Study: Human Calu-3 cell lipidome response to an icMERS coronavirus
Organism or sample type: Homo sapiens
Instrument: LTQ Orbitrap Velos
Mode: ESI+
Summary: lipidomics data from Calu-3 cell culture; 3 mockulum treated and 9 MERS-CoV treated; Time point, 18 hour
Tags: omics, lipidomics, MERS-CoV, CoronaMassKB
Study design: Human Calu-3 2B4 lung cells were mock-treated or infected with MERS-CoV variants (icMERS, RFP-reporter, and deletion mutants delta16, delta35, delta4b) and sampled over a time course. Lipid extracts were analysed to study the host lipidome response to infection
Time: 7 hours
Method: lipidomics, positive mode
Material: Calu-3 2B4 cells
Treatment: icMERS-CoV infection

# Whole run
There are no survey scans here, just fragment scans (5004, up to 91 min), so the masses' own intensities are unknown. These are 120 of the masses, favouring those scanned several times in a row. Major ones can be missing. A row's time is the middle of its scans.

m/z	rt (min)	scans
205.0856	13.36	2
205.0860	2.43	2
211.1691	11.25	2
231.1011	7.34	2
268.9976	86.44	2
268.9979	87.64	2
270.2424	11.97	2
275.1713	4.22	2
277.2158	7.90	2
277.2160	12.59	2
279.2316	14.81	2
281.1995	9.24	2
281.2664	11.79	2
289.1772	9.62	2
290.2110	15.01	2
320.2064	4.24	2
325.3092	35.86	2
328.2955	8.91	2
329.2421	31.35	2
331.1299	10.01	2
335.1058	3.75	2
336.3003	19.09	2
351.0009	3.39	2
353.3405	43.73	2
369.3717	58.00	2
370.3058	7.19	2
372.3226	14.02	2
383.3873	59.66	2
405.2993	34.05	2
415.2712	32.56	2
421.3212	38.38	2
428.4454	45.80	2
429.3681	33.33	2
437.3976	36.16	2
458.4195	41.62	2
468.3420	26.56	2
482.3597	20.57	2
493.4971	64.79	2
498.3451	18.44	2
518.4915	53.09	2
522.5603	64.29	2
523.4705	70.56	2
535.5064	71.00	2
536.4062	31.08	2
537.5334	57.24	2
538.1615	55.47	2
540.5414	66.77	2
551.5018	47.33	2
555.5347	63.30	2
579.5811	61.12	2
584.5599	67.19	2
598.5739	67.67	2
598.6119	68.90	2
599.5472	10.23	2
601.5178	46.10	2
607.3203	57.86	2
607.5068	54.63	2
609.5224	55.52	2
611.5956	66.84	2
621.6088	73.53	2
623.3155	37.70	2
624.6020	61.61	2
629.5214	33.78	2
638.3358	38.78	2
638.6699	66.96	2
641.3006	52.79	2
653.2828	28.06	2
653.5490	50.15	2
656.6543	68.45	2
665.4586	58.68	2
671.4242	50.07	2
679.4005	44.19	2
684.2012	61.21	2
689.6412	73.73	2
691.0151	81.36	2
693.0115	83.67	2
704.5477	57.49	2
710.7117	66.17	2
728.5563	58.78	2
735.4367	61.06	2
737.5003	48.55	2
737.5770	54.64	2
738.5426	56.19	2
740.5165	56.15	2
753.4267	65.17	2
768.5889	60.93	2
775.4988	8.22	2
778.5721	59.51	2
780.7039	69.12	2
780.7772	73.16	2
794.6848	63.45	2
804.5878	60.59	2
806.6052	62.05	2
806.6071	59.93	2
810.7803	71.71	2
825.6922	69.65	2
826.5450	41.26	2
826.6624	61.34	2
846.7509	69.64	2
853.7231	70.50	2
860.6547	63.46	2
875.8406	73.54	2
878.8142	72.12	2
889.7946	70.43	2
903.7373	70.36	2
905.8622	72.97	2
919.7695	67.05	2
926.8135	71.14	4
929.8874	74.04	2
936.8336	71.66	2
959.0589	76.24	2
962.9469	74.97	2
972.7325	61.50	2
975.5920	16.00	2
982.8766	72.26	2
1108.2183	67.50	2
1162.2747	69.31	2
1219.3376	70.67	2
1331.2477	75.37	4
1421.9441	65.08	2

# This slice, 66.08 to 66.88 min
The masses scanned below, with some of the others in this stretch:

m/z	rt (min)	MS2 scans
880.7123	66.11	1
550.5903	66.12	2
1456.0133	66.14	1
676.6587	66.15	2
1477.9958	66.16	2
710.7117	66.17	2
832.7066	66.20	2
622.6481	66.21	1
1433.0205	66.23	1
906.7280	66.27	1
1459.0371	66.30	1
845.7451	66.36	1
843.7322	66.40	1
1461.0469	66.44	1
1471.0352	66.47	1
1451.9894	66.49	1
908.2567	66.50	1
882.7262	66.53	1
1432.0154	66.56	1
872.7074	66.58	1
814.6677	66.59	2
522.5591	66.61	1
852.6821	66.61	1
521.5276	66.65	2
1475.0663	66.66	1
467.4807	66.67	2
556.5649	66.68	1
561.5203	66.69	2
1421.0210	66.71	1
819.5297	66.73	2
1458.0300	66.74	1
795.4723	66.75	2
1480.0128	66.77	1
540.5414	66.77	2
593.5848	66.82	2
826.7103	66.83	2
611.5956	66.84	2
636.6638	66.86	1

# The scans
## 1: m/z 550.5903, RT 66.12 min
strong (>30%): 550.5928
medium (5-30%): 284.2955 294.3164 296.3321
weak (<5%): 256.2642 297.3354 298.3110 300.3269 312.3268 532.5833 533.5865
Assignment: Ion formula probably C37H76NO+. A better scan would help confirm this.
Peak assignments: 284.2955 C18H38NO+ | 294.3164 C20H40N+ | 296.3321 C20H42N+ | 298.3110 C19H40NO+ | 300.3269 C19H42NO+ | 312.3268 C20H42NO+ | 532.5833 C37H74N+ (H2O lost) | 550.5928 C37H76NO+ precursor

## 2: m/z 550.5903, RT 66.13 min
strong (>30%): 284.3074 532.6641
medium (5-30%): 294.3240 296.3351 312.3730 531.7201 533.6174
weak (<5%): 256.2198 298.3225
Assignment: The ion is C37H76NO+. A better scan would help confirm this.

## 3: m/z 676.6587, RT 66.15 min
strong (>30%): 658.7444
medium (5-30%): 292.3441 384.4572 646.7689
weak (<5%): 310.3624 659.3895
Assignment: The ion is C44H86NO3+. A better scan would help confirm this. Some main peaks are unassigned, so the spectrum may be mixed.

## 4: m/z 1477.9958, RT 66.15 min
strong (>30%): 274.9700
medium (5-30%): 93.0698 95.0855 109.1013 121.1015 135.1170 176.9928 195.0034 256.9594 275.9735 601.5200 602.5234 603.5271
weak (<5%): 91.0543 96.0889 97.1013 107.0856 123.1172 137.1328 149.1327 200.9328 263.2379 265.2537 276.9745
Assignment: Ion formula probably C81H146NaO17P2+. The selected precursor is its M+2 isotope peak.

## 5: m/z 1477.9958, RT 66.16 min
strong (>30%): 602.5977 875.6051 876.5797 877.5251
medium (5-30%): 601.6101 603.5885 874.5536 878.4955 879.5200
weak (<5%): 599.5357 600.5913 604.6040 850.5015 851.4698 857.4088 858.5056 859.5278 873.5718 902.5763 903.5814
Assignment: Ion formula probably C81H146NaO17P2+. The selected precursor is its M+2 isotope peak.

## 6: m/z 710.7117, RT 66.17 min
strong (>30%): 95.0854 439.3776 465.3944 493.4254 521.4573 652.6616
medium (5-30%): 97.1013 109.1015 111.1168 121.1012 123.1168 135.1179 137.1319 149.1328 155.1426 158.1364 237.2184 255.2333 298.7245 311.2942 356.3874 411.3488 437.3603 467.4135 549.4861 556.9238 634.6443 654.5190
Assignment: By mass alone: 149.1328 C11H17+, 123.1168 C9H15+, 121.1012 C9H13+, 111.1168 C8H15+, 109.1015 C8H13+, 97.1013 C7H13+, 95.0854 C7H11+. Formula: undetermined. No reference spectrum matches.

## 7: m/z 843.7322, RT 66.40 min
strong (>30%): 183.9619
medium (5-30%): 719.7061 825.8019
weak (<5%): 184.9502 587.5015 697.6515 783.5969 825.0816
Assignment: Ion formula probably C49H100N2O6P+. A better scan would help confirm this. Some main peaks are unassigned, so the spectrum may be mixed.

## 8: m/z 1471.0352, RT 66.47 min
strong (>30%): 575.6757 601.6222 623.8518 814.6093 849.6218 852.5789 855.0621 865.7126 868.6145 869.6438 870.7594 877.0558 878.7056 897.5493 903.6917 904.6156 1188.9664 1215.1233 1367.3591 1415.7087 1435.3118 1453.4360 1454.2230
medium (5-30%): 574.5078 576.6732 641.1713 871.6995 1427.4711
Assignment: Ion formula probably C81H150NO17P2+. A better scan would help confirm this. Some main peaks are unassigned, so the spectrum may be mixed.

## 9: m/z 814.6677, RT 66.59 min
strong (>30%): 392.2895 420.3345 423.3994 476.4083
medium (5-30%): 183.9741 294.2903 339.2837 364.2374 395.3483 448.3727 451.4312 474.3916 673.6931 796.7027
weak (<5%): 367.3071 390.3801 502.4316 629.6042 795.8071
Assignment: The ion is C47H93NO7P+. A better scan would help confirm this.

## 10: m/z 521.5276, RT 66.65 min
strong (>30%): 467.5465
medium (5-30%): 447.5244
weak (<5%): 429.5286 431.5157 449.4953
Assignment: Ion formula probably C35H69O2+. This ion alone may not settle the call. Some main peaks are unassigned, so the spectrum may be mixed.

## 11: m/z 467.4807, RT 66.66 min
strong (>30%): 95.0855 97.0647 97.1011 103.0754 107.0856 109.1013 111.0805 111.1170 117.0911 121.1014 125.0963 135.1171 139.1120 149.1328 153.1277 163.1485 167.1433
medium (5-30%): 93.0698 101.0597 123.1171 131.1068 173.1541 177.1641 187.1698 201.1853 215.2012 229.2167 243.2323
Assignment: Likely formula C31H62O2 ([M+H]+, ion C31H63O2+). Class: Fatty Acyls.
Possible structures for C31H62O2 [M+H]+ (probability): Methyl triacontanoate, CCCCCCCCCCCCCCCCCCCCCCCCCCCCCC(=O)OC, p=12% | none of these, p=88%
Peak assignments: 93.0698 C7H9+ | 95.0855 C7H11+ | 97.0647 C6H9O+ | 97.1011 C7H13+ | 101.0597 C5H9O2+ | 103.0754 C5H11O2+ | 107.0856 C8H11+ | 109.1013 C8H13+ | 111.0805 C7H11O+ | 111.1170 C8H15+ | 117.0911 C6H13O2+ | 121.1014 C9H13+ | 123.1171 C9H15+ | 125.0963 C8H13O+ | 131.1068 C7H15O2+ | 135.1171 C10H15+ | 139.1120 C9H15O+ | 149.1328 C11H17+ | 153.1277 C10H17O+ | 163.1485 C12H19+ | 167.1433 C11H19O+ | 173.1541 C10H21O2+ | 177.1641 C13H21+ | 187.1698 C11H23O2+ | 201.1853 C12H25O2+ | 215.2012 C13H27O2+ | 229.2167 C14H29O2+ | 243.2323 C15H31O2+

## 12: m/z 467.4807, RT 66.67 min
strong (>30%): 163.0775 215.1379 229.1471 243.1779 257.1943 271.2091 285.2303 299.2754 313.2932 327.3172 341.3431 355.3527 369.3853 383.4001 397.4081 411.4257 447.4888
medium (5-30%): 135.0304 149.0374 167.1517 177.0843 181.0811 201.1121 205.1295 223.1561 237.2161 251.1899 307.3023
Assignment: Ion formula probably C31H63O2+. A better scan would help confirm this. Some main peaks are unassigned, so the spectrum may be mixed.

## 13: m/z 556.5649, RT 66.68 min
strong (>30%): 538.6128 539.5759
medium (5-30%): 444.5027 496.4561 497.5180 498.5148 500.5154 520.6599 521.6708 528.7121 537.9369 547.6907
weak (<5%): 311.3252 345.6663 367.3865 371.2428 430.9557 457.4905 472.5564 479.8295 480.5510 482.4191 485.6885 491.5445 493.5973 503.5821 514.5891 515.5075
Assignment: Likely inorganic or metal-containing ion.

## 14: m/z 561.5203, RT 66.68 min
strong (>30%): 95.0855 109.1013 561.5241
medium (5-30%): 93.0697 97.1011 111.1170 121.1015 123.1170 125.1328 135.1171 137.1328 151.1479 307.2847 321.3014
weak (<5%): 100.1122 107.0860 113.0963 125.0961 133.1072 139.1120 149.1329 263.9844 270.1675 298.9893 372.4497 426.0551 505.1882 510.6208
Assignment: Ion formula probably C35H70NaO3+. This ion alone may not settle the call.
Peak assignments: 93.0697 C7H9+ | 95.0855 C7H11+ | 97.1011 C7H13+ | 107.0860 C8H11+ | 109.1013 C8H13+ | 111.1170 C8H15+ | 113.0963 C7H13O+ | 121.1015 C9H13+ | 123.1170 C9H15+ | 125.0961 C8H13O+ | 125.1328 C9H17+ | 135.1171 C10H15+ | 137.1328 C10H17+ | 139.1120 C9H15O+ | 149.1329 C11H17+ | 151.1479 C11H19+ | 561.5241 C35H70NaO3+ precursor

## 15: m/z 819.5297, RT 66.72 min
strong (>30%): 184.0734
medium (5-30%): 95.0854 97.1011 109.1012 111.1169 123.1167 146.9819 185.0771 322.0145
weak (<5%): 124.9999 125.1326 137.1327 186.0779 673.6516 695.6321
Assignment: By mass alone: 123.1167 C9H15+, 111.1169 C8H15+, 109.1012 C8H13+, 97.1011 C7H13+, 95.0854 C7H11+. Formula: undetermined. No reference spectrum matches.

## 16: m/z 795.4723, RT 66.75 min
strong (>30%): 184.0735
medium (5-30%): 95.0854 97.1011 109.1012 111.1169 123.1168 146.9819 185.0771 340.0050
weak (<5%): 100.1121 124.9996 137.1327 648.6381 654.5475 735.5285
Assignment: By mass alone: 123.1168 C9H15+, 111.1169 C8H15+, 109.1012 C8H13+, 97.1011 C7H13+, 95.0854 C7H11+. Formula: undetermined. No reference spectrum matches.

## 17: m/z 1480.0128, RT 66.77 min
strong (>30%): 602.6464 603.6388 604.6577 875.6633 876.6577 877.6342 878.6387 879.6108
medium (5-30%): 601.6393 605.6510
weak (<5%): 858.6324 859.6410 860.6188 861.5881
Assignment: Ion formula probably C81H148NaO17P2+. The selected precursor is its M+2 isotope peak.

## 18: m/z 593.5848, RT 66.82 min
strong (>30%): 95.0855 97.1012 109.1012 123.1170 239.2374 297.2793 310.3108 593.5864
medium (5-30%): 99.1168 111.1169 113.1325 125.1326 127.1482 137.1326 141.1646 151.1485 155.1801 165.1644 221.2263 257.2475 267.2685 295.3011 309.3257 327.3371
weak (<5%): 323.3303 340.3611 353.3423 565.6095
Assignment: Ion formula probably C39H77O3+. A better scan would help confirm this.
Peak assignments: 95.0855 C7H11+ | 97.1012 C7H13+ | 99.1168 C7H15+ | 109.1012 C8H13+ | 111.1169 C8H15+ | 113.1325 C8H17+ | 123.1170 C9H15+ | 125.1326 C9H17+ | 127.1482 C9H19+ | 137.1326 C10H17+ | 141.1646 C10H21+ | 151.1485 C11H19+ | 155.1801 C11H23+ | 165.1644 C12H21+ | 221.2263 C16H29+ | 239.2374 C16H31O+ | 257.2475 C16H33O2+ | 267.2685 C18H35O+ | 295.3011 C20H39O+ | 297.2793 C19H37O2+ | 323.3303 C22H43O+ | 353.3423 C23H45O2+ | 593.5864 C39H77O3+ precursor

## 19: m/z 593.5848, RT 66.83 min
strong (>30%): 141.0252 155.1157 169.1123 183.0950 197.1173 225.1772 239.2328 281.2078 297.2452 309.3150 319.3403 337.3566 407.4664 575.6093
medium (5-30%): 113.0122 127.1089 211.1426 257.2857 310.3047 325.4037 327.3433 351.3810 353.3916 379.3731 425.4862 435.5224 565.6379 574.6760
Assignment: Ion formula probably C39H77O3+. A better scan would help confirm this. Some main peaks are unassigned, so the spectrum may be mixed.

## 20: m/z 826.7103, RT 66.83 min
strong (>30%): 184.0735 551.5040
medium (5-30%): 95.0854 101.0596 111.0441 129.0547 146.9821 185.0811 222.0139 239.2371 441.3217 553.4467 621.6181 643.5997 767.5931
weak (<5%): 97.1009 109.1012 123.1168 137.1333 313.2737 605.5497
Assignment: By mass alone: 129.0547 C6H9O3+, 111.0441 C6H7O2+, 95.0854 C7H11+. Formula: undetermined. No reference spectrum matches.

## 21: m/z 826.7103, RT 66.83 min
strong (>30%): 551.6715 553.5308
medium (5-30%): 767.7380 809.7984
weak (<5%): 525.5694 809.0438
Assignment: The ion is C49H96NO8+. A better scan would help confirm this.

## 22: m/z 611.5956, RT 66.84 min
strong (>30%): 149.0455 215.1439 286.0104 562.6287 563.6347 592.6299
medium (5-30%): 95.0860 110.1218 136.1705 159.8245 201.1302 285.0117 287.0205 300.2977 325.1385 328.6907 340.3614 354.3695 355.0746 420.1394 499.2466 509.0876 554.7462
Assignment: The ion is C39H79O4+. A better scan would help confirm this.

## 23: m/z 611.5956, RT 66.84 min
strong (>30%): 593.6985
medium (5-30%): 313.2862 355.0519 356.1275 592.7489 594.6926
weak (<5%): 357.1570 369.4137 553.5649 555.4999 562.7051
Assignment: Ion formula probably C39H79O4+. A better scan would help confirm this.

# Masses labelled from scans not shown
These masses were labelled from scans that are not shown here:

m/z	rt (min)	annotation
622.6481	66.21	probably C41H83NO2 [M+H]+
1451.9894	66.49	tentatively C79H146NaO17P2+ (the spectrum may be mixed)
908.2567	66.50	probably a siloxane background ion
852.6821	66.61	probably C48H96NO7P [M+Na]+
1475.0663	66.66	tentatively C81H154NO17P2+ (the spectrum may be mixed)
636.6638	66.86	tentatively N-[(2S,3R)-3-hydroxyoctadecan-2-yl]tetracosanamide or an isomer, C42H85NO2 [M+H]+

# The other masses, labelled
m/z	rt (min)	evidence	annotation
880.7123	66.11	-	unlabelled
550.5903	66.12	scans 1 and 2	tentatively C37H76NO+
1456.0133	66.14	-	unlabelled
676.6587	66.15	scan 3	probably C44H86NO3+ (the spectrum may be mixed)
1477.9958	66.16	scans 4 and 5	perhaps an isotope peak of C81H146NaO17P2+
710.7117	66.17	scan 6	unlabelled
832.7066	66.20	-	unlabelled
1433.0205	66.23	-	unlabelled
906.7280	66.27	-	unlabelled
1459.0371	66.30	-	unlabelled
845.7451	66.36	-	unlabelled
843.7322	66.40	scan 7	tentatively C49H100N2O6P+ (the spectrum may be mixed)
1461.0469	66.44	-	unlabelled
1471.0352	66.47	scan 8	tentatively C81H150NO17P2+ (the spectrum may be mixed)
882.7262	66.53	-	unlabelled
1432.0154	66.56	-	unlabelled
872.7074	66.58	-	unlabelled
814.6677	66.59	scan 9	probably C47H93NO7P+
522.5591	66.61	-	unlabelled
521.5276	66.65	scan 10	tentatively C35H69O2+ (the spectrum may be mixed)
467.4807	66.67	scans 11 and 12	probably C31H62O2 [M+H]+
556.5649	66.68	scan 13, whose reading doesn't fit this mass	unlabelled
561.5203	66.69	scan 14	tentatively C35H70NaO3+
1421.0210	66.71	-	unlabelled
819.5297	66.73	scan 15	unlabelled
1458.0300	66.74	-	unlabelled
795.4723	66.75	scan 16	unlabelled
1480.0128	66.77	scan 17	perhaps an isotope peak of C81H148NaO17P2+
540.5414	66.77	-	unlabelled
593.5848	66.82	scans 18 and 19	tentatively C39H77O3+
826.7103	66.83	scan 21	probably C49H96NO8+
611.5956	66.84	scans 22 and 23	probably C39H79O4+